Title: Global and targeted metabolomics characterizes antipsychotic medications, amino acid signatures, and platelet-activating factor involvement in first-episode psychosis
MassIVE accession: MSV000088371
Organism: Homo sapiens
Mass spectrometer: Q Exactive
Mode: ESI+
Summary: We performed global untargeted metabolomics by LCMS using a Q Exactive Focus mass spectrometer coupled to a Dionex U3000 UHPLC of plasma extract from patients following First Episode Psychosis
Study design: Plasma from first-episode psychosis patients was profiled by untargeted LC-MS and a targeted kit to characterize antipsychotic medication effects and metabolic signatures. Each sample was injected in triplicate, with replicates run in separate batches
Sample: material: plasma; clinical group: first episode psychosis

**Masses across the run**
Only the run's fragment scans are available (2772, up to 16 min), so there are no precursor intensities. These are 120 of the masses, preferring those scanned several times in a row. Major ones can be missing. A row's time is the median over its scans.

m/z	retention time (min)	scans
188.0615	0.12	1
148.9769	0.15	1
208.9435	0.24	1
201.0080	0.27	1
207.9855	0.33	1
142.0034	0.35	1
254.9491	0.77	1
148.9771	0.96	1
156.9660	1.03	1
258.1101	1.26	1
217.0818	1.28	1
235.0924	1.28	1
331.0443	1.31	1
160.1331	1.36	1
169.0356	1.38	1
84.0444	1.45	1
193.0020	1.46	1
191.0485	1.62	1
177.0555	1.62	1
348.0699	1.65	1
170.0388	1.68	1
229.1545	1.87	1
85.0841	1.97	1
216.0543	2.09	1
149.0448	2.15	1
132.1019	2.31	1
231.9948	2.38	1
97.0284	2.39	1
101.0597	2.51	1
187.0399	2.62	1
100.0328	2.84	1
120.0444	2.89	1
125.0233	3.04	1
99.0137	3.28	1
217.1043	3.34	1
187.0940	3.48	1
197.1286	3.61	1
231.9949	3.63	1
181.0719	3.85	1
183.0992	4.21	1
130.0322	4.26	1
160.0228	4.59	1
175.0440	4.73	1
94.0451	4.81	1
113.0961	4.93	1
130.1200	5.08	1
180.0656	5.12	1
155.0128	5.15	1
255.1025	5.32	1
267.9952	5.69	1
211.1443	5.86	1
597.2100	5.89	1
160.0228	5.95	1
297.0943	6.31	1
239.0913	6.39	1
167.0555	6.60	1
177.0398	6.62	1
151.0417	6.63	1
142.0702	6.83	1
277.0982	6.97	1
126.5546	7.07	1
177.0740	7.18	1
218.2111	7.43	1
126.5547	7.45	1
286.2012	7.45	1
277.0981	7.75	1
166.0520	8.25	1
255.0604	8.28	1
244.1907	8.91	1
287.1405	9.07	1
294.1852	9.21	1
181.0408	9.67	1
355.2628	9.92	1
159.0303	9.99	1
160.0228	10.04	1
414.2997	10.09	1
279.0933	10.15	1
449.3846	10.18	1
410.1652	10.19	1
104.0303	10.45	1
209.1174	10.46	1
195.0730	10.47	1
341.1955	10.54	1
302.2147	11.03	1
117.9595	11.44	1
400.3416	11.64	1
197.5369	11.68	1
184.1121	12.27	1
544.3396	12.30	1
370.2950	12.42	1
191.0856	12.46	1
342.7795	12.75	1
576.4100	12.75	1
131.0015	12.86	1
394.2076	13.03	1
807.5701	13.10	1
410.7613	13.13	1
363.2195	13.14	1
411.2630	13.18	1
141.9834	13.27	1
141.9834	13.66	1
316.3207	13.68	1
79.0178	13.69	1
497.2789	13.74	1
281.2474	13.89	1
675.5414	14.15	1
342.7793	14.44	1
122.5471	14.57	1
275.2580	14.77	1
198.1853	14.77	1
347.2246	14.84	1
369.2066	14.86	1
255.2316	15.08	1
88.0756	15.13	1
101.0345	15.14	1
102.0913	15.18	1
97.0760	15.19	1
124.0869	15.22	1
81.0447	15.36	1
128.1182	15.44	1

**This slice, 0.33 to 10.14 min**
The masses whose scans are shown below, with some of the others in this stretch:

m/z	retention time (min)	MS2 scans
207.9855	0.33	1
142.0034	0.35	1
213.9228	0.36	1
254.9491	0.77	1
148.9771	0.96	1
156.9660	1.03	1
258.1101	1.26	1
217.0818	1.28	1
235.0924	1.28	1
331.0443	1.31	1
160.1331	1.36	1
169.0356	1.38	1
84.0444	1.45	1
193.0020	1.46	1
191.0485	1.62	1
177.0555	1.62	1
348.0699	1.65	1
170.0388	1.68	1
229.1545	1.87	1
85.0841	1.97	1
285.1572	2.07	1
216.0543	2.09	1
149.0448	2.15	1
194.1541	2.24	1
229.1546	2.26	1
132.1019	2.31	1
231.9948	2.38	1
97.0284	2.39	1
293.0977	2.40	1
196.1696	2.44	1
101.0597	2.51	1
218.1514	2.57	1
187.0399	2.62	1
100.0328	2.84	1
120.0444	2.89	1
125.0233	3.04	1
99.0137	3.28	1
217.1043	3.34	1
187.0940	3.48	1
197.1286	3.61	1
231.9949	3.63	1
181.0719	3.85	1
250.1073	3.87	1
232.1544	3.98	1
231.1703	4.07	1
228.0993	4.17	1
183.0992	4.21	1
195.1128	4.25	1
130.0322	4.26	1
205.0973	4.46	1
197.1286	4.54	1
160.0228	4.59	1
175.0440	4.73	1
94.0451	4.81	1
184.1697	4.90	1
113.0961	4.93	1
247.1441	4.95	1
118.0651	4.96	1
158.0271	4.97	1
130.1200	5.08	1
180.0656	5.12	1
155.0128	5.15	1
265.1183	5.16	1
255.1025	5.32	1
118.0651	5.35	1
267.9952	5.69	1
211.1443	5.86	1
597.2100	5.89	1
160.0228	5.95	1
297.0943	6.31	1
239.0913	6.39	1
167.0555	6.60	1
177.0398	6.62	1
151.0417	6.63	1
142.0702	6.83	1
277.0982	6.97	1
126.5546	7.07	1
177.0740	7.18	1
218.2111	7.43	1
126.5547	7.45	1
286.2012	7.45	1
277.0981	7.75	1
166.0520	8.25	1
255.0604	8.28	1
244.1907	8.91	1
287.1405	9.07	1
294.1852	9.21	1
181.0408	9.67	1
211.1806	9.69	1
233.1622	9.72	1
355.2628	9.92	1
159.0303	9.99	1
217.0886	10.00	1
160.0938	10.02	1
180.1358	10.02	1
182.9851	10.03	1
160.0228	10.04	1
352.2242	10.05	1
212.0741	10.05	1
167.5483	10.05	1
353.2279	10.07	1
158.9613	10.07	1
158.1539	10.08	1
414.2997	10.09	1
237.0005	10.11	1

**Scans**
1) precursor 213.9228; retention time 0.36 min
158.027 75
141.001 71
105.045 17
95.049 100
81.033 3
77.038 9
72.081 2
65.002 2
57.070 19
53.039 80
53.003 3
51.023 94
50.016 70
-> No confident match or formula.

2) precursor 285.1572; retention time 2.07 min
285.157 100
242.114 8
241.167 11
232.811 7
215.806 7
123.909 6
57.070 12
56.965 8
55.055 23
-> Ion C15H22N2NaO2+, likely [M+Na]+ of C15H22N2O2; structure open. Confidence 0.96.
Assigned peaks:
55.055 C4H7+
57.070 C4H9+
241.167 C14H22N2Na+ (loss of CO2)
242.114 C13H17NNaO2+ (loss of C2H5N)
285.157 C15H22N2NaO2+ precursor
Possible structures for C15H22N2O2 [M+Na]+ (probability):
Hydrogenated MDI, O=C=NC1CCC(CC2CCC(N=C=O)CC2)CC1, p=11%
none of these, p=89%

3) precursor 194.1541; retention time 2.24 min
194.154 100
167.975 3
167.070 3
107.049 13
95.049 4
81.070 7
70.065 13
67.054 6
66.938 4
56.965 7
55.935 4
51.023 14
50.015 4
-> Composition C12H20NO+; not identified further. Confidence 0.96.
Assigned peaks:
50.015 C4H2+•
51.023 C4H3+
67.054 C5H7+
70.065 C4H8N+
81.070 C6H9+
95.049 C6H7O+ (loss of C6H13N)
107.049 C7H7O+ (loss of C5H13N)
194.154 C12H20NO+ precursor

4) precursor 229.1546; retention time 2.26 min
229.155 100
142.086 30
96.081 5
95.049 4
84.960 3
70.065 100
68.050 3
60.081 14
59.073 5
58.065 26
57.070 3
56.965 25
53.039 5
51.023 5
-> Composition C11H21N2O3+; not identified further. Confidence 1.00.
Assigned peaks:
51.023 C4H3+
53.039 C4H5+
58.065 C3H8N+
60.081 C3H10N+
70.065 C4H8N+
95.049 C6H7O+
96.081 C6H10N+
142.086 C7H12NO2+ (loss of C4H9NO)
229.155 C11H21N2O3+ precursor

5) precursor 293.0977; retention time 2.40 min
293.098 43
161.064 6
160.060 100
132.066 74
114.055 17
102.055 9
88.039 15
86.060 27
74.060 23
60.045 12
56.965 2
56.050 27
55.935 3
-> [M+H]+ of EDTA (C10H16N2O8); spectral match. O=C(O)CN(CCN(CC(=O)O)CC(=O)O)CC(=O)O. (Organic acids and derivatives > Carboxylic acids and derivatives).
Assigned peaks:
56.050 C3H6N+
60.045 C2H6NO+
74.060 C3H8NO+
86.060 C4H8NO+
88.039 C3H6NO2+
102.055 C4H8NO2+
114.055 C5H8NO2+
132.066 C5H10NO3+
160.060 C6H10NO4+
293.098 C10H17N2O8+ precursor

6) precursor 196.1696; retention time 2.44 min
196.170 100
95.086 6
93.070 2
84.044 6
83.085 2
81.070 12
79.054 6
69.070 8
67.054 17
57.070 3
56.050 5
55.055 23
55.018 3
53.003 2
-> Ion C12H22NO+, likely [M+H]+ of C12H21NO; structure open. Confidence 0.75.
Assigned peaks:
53.003 C3HO+
55.018 C3H3O+
55.055 C4H7+
56.050 C3H6N+
57.070 C4H9+
67.054 C5H7+
69.070 C5H9+
79.054 C6H7+
81.070 C6H9+
83.085 C6H11+
84.044 C4H6NO+
93.070 C7H9+
95.086 C7H11+
196.170 C12H22NO+ precursor
Possible structures for C12H21NO [M+H]+ (probability):
5-[(E)-oct-1-enyl]pyrrolidin-2-one, CCCCCCC=CC1CCC(=O)N1, p=16%
none of these, p=84%

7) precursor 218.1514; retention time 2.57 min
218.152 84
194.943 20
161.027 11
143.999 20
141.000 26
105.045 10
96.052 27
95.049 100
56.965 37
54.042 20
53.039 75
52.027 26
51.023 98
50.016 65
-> Composition C12H21NNaO+; not identified further. This ion alone may not settle the call. Confidence 0.97.
Assigned peaks:
50.016 C4H2+•
51.023 C4H3+
53.039 C4H5+
95.049 C6H7O+
218.152 C12H21NNaO+ precursor

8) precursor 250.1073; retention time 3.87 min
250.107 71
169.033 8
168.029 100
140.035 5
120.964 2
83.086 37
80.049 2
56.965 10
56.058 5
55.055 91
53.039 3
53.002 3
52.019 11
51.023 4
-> Best ion formula, uncertain: C13H16NO4+. Confidence 0.59.
Assigned peaks:
52.019 C3H2N+
55.055 C4H7+
83.086 C6H11+
140.035 C6H6NO3+
168.029 C7H6NO4+ (loss of C6H10)
250.107 C13H16NO4+ precursor

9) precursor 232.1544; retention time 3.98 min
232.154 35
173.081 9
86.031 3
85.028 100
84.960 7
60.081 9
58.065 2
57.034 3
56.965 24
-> [M+H]+ of CAR 4:0, C11H21NO4 (rule-based lipid annotation).
Assigned peaks:
60.081 C3H10N+
85.028 C4H5O2+
173.081 C8H13O4+ (loss of C3H9N)
232.154 C11H22NO4+ precursor

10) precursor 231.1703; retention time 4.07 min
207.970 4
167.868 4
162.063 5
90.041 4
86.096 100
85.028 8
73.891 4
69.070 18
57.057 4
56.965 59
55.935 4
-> Ion C11H23N2O3+, likely [M+H]+ of C11H22N2O3; structure open. Confidence 0.93.
Assigned peaks:
69.070 C5H9+
85.028 C4H5O2+
86.096 C5H12N+

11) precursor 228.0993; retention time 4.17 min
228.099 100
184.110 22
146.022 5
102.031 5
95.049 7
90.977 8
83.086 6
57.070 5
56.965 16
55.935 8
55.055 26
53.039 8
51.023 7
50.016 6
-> Composition C12H15NNaO2+; not identified further. This ion alone may not settle the call. Confidence 0.92.
Assigned peaks:
50.016 C4H2+•
51.023 C4H3+
53.039 C4H5+
55.055 C4H7+
57.070 C4H9+
83.086 C6H11+
95.049 C6H7O+
102.031 C5H5NNa+
146.022 C6H5NNaO2+ (loss of C6H10)
184.110 C11H15NNa+ (loss of CO2)
228.099 C12H15NNaO2+ precursor

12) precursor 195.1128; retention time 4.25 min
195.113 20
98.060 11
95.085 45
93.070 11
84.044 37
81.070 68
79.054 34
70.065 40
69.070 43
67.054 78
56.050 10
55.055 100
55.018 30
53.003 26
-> Composition C10H15N2O2+; not identified further. Confidence 0.99.
Assigned peaks:
53.003 C3HO+
55.018 C3H3O+
55.055 C4H7+
56.050 C3H6N+
67.054 C5H7+
69.070 C5H9+
70.065 C4H8N+
79.054 C6H7+
81.070 C6H9+
84.044 C4H6NO+
93.070 C7H9+
95.085 C7H11+
98.060 C5H8NO+ (loss of C5H7NO)
195.113 C10H15N2O2+ precursor
Possible structures for C10H14N2O2 [M+H]+ (probability):
1,8-diisocyanatooct-1-ene, O=C=NC=CCCCCCCN=C=O, p=7%
1,3-bis(isocyanatomethyl)cyclohexane, O=C=NCC1CCCC(CN=C=O)C1, p=5%
none of these, p=88%

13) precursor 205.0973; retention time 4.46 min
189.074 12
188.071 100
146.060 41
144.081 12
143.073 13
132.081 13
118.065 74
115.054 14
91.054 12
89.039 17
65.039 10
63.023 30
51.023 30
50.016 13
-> Tentative: Tryptophan (C11H12N2O2, [M+H]+), NC(Cc1c[nH]c2ccccc12)C(=O)O, or a close isomer. Class: Organoheterocyclic compounds / Indoles and derivatives.
Assigned peaks:
91.054 C7H7+
115.054 C9H7+ (loss of C2H6N2O2)
118.065 C8H8N+ (loss of C3H5NO2)
132.081 C9H10N+ (loss of C2H3NO2)
143.073 C10H9N+•
144.081 C10H10N+ (loss of CH3NO2)
146.060 C9H8NO+ (loss of C2H5NO)
188.071 C11H10NO2+ (loss of NH3)

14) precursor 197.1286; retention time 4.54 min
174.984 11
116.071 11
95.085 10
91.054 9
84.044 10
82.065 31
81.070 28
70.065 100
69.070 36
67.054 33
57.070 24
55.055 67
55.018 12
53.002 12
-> Composition C10H17N2O2+; not identified further. Confidence 0.93.
Assigned peaks:
53.002 C3HO+
55.018 C3H3O+
55.055 C4H7+
57.070 C4H9+
67.054 C5H7+
69.070 C5H9+
70.065 C4H8N+
81.070 C6H9+
82.065 C5H8N+
84.044 C4H6NO+
91.054 C7H7+
95.085 C7H11+
116.071 C5H10NO2+ (loss of C5H7N)

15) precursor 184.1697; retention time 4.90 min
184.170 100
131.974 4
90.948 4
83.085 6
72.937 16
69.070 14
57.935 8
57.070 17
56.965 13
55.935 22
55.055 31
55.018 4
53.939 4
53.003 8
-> Composition C11H22NO+; not identified further. Confidence 0.98.
Assigned peaks:
53.003 C3HO+
55.018 C3H3O+
55.055 C4H7+
57.070 C4H9+
69.070 C5H9+
83.085 C6H11+
184.170 C11H22NO+ precursor

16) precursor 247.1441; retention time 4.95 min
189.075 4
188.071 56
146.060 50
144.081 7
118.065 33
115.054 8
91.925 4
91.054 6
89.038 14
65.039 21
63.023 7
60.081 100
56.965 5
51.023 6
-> Formula C14H19N2O2, ion [M]+. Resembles Hypaphorine (C[N+](C)(C)C(Cc1c[nH]c2ccccc12)C(=O)O) but not peak for peak; possibly an isomer.
Assigned peaks:
60.081 C3H10N+
63.023 C5H3+
65.039 C5H5+
89.038 C7H5+
91.054 C7H7+
115.054 C9H7+
118.065 C8H8N+
144.081 C10H10N+
146.060 C9H8NO+
188.071 C11H10NO2+ (loss of C3H9N)

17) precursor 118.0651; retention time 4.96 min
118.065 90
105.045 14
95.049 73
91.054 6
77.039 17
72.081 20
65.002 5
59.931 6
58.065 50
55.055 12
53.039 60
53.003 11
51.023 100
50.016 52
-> Composition C8H8N+; not identified further. Confidence 0.99.
Assigned peaks:
50.016 C4H2+•
51.023 C4H3+ (loss of C4H5N)
53.039 C4H5+ (loss of C4H3N)
77.039 C6H5+ (loss of C2H3N)
91.054 C7H7+ (loss of HCN)
118.065 C8H8N+ precursor

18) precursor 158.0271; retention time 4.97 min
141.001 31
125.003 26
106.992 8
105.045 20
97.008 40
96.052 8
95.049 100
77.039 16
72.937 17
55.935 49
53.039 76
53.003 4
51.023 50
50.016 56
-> Composition C6H8NO2S+; not identified further. Confidence 1.00.
Assigned peaks:
50.016 C4H2+•
51.023 C4H3+
53.003 C3HO+
53.039 C4H5+
77.039 C6H5+ (loss of H3NO2S)
95.049 C6H7O+ (loss of HNOS)
141.001 C6H5O2S+ (loss of NH3)

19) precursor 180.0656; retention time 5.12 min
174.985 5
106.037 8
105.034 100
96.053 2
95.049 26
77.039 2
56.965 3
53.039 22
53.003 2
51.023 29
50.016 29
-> Composition C9H10NO3+; not identified further. Confidence 1.00. Class: Benzene and substituted derivatives.
Assigned peaks:
50.016 C4H2+•
51.023 C4H3+
53.039 C4H5+
95.049 C6H7O+ (loss of C3H3NO2)
105.034 C7H5O+ (loss of C2H5NO2)

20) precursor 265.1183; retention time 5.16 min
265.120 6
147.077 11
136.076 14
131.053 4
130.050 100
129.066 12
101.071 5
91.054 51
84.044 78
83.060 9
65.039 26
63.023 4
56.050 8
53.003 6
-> [M+H]+, C13H16N2O4, N=C(O)CCC(N=C(O)Cc1ccccc1)C(=O)O, Phenylacetylglutamine [level 2].
Assigned peaks:
56.050 C3H6N+
83.060 C4H7N2+
84.044 C4H6NO+
91.054 C7H7+ benzyl/tropylium
101.071 C4H9N2O+
129.066 C5H9N2O2+
130.050 C5H8NO3+
136.076 C8H10NO+
147.077 C5H11N2O3+
265.120 C13H17N2O4+ precursor

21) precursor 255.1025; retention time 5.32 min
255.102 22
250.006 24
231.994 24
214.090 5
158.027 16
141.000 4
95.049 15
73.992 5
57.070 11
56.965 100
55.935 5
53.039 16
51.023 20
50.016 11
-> By mass alone: 95.049 C6H7O+, 57.070 C4H9+, 53.039 C4H5+, 51.023 C4H3+.

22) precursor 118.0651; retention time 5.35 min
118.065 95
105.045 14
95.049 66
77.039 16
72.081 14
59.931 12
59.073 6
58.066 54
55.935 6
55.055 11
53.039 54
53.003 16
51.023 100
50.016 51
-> Composition C8H8N+; not identified further. Confidence 0.99.
Assigned peaks:
50.016 C4H2+•
51.023 C4H3+ (loss of C4H5N)
53.039 C4H5+ (loss of C4H3N)
77.039 C6H5+ (loss of C2H3N)
118.065 C8H8N+ precursor

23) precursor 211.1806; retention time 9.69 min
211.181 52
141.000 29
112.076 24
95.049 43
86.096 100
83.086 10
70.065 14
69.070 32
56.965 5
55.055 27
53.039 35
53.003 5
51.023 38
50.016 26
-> Tentatively N-cyclohexylpiperidine-1-carboxamide, O=C(NC1CCCCC1)N1CCCCC1 (C12H22N2O, [M+H]+). This scan alone may not settle the call. Confidence 0.67.
Assigned peaks:
50.016 C4H2+•
51.023 C4H3+
53.003 C3HO+
53.039 C4H5+
55.055 C4H7+
69.070 C5H9+
70.065 C4H8N+
83.086 C6H11+
86.096 C5H12N+
95.049 C6H7O+
112.076 C6H10NO+ (loss of C6H13N)
211.181 C12H23N2O+ precursor
Possible structures for C12H22N2O [M+H]+ (probability):
N-cyclohexylpiperidine-1-carboxamide, O=C(NC1CCCCC1)N1CCCCC1, p=67%
none of these, p=33%

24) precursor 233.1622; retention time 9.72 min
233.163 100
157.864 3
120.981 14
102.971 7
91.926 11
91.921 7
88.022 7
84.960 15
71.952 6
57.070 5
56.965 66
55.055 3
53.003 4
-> Appears at about the same time as scan 23, and together they fit one molecule, C12H22N2O, as [M+H]+ there and [M+Na]+ here. That would make the ion C12H22N2NaO+.

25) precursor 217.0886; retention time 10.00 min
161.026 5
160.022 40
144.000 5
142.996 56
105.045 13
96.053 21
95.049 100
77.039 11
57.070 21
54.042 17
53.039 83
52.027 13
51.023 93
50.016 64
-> By mass alone: 95.049 C6H7O+, 57.070 C4H9+, 53.039 C4H5+, 51.023 C4H3+. Candidate ion formulas, none certain: C10H17O3S+, score 0.22.

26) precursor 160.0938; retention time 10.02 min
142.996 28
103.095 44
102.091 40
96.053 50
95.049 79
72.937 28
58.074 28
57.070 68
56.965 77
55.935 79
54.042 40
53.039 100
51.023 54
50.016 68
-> No annotation.

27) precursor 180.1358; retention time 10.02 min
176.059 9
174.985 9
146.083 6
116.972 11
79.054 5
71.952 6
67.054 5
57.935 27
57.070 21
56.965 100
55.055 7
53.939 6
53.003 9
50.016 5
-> By mass alone: 57.070 C4H9+, 55.055 C4H7+.

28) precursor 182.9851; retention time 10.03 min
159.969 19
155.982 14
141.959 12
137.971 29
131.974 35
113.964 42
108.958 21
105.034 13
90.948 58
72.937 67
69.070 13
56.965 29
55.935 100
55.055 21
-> Likely inorganic or metal-containing ion. Confidence 0.80.

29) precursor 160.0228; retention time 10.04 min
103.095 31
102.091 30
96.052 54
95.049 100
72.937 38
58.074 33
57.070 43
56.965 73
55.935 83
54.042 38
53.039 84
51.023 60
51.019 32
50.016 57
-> No confident match or formula.

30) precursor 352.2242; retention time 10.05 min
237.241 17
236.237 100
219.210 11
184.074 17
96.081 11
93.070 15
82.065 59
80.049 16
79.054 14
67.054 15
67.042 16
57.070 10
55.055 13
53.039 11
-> Composition C16H35NO5P+; not identified further. Confidence 1.00. Class: Organic phosphoric acids and derivatives.
Assigned peaks:
53.039 C4H5+
55.055 C4H7+
57.070 C4H9+
67.054 C5H7+
79.054 C6H7+
80.049 C5H6N+
82.065 C5H8N+
93.070 C7H9+
96.081 C6H10N+
184.074 C5H15NO4P+

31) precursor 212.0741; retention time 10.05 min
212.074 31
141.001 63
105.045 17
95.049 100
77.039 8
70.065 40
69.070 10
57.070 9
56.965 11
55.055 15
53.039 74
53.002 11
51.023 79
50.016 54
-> Best ion formula, uncertain: C10H14NO2S+. Confidence 0.54.
Assigned peaks:
50.016 C4H2+•
51.023 C4H3+
53.002 C3HO+
53.039 C4H5+
55.055 C4H7+
57.070 C4H9+
69.070 C5H9+
70.065 C4H8N+
77.039 C6H5+
95.049 C6H7O+
141.001 C6H5O2S+ (loss of C4H9N)
212.074 C10H14NO2S+ precursor
Possible structures for C10H13NO2S [M+H]+ (probability):
1-(benzenesulfonyl)pyrrolidine, O=S(=O)(c1ccccc1)N1CCCC1, p=44%
none of these, p=56%

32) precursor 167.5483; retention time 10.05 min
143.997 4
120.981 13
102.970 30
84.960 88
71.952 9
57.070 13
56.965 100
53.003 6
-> Likely inorganic or metal-containing ion. Confidence 0.80.

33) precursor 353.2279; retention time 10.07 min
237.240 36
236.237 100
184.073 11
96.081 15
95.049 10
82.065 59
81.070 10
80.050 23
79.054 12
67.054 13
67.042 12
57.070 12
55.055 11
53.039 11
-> Composition C16H35NO5P+; not identified further. What was isolated is the M+1 isotope of that ion. Confidence 0.93.

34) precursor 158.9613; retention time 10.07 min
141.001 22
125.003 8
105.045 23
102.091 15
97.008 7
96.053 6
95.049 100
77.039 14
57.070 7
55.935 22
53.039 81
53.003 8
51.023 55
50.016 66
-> Not annotated.

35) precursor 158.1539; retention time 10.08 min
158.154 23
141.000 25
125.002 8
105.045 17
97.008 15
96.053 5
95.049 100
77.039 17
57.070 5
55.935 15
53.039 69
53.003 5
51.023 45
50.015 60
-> Best ion formula, uncertain: C9H20NO+. This spectrum alone may not be enough to confirm it.

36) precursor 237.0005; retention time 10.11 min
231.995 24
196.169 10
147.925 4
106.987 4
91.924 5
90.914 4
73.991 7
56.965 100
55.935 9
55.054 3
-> Probably not a sample metabolite as such: calcium adduct ion, CaC8H9N2O2S+. Confidence 0.56.

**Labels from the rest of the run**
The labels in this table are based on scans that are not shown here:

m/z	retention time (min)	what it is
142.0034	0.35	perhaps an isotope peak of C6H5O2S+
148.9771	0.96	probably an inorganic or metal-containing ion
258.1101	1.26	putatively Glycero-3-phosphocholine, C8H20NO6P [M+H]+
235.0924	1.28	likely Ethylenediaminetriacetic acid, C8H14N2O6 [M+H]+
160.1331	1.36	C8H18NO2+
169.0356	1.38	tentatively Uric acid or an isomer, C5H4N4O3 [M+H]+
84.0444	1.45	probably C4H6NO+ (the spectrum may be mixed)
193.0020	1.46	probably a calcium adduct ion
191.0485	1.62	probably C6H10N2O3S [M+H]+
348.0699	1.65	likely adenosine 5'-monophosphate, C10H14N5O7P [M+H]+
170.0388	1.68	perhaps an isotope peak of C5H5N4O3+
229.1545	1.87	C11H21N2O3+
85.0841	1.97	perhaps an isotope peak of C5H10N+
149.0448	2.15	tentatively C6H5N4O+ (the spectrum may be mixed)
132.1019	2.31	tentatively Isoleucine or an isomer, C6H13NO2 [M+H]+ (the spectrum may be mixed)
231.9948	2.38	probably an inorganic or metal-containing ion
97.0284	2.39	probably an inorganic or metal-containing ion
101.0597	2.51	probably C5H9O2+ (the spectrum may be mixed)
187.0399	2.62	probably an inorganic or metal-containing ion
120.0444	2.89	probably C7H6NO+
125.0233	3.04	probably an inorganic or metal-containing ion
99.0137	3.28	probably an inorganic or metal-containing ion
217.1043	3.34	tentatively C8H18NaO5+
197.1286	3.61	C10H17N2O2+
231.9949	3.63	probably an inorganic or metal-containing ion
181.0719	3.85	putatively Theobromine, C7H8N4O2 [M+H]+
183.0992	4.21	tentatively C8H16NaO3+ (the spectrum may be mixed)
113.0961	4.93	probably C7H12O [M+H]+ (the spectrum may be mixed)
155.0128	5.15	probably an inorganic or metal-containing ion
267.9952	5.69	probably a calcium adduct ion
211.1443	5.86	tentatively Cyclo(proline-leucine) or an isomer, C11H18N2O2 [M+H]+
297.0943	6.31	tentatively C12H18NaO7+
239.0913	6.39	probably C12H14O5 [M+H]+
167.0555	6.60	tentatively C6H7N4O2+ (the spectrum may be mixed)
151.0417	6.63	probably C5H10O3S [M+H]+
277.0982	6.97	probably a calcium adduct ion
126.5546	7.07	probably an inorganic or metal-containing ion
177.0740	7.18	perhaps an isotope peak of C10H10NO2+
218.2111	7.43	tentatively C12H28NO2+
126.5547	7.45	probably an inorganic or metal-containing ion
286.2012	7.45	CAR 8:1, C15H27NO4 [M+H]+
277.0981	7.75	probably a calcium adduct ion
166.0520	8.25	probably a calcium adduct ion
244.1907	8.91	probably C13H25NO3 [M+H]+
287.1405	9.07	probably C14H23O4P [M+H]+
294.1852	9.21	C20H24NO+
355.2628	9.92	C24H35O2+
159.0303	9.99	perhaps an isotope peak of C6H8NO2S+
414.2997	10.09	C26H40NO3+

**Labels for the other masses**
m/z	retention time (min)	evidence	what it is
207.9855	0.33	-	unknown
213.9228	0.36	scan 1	unknown
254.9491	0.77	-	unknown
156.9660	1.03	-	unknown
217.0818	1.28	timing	probably [M+H-H2O]+ of the molecule that gives 235.0924 (likely Ethylenediaminetriacetic acid)
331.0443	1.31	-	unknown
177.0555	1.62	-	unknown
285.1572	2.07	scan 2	probably C15H22N2O2 [M+Na]+
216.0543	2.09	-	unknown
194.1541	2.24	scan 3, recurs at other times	C12H20NO+ (perhaps background, or a peak's tail)
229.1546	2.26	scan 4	C11H21N2O3+
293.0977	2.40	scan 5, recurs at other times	putatively EDTA, C10H16N2O8 [M+H]+, usually a lab contaminant (perhaps background, or a peak's tail)
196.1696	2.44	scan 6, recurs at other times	probably C12H21NO [M+H]+ (perhaps background, or a peak's tail)
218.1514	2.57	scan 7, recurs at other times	probably C12H21NNaO+ (perhaps background, or a peak's tail)
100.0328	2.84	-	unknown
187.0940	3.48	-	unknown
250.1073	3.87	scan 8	tentatively C13H16NO4+
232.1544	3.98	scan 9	CAR 4:0, C11H21NO4 [M+H]+
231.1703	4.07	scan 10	probably C11H22N2O3 [M+H]+
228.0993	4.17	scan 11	probably C12H15NNaO2+
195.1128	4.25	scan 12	C10H15N2O2+
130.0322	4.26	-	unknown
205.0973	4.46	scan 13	tentatively Tryptophan or an isomer, C11H12N2O2 [M+H]+
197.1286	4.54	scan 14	C10H17N2O2+
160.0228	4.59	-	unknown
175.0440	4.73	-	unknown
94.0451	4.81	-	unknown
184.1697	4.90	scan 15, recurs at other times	C11H22NO+ (perhaps background, or a peak's tail)
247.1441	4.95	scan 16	tentatively Hypaphorine or an isomer, C14H19N2O2 [M]+
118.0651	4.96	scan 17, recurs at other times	C8H8N+ (perhaps background, or a peak's tail)
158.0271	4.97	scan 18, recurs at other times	C6H8NO2S+ (perhaps background, or a peak's tail)
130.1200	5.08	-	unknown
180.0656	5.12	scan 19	C9H10NO3+
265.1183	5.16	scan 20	putatively Phenylacetylglutamine, C13H16N2O4 [M+H]+
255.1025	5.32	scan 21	unknown
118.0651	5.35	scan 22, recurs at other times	C8H8N+ (perhaps background, or a peak's tail)
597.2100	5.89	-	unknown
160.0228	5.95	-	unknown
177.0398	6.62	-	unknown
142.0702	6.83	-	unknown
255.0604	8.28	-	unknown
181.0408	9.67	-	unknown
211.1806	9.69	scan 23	tentatively N-cyclohexylpiperidine-1-carboxamide, C12H22N2O [M+H]+, usually a lab contaminant
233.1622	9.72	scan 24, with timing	probably [M+Na]+ of the molecule that gives 211.1806 (tentatively N-cyclohexylpiperidine-1-carboxamide), usually a lab contaminant
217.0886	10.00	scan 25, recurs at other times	unknown (perhaps background, or a peak's tail)
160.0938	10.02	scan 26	unknown
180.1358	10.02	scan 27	unknown
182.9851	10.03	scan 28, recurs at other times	probably an inorganic or metal-containing ion (perhaps background, or a peak's tail)
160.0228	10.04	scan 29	unknown
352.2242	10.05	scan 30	C16H35NO5P+
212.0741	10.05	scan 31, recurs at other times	tentatively C10H14NO2S+ (perhaps background, or a peak's tail)
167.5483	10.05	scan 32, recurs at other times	probably an inorganic or metal-containing ion (perhaps background, or a peak's tail)
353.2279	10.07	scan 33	perhaps an isotope peak of C16H35NO5P+
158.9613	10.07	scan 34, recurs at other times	unknown (perhaps background, or a peak's tail)
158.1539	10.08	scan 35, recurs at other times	tentatively C9H20NO+ (perhaps background, or a peak's tail)
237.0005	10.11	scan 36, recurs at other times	probably a calcium adduct ion (perhaps background, or a peak's tail)

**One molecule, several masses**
- At 1.28 min, 2 masses probably come from one molecule, likely Ethylenediaminetriacetic acid (C8H14N2O6): 235.0924 [M+H]+ and 217.0818 [M+H-H2O]+.
- At 9.69 min, 2 masses probably come from one molecule, tentatively N-cyclohexylpiperidine-1-carboxamide (C12H22N2O), usually a lab contaminant: 211.1806 [M+H]+ and 233.1622 [M+Na]+.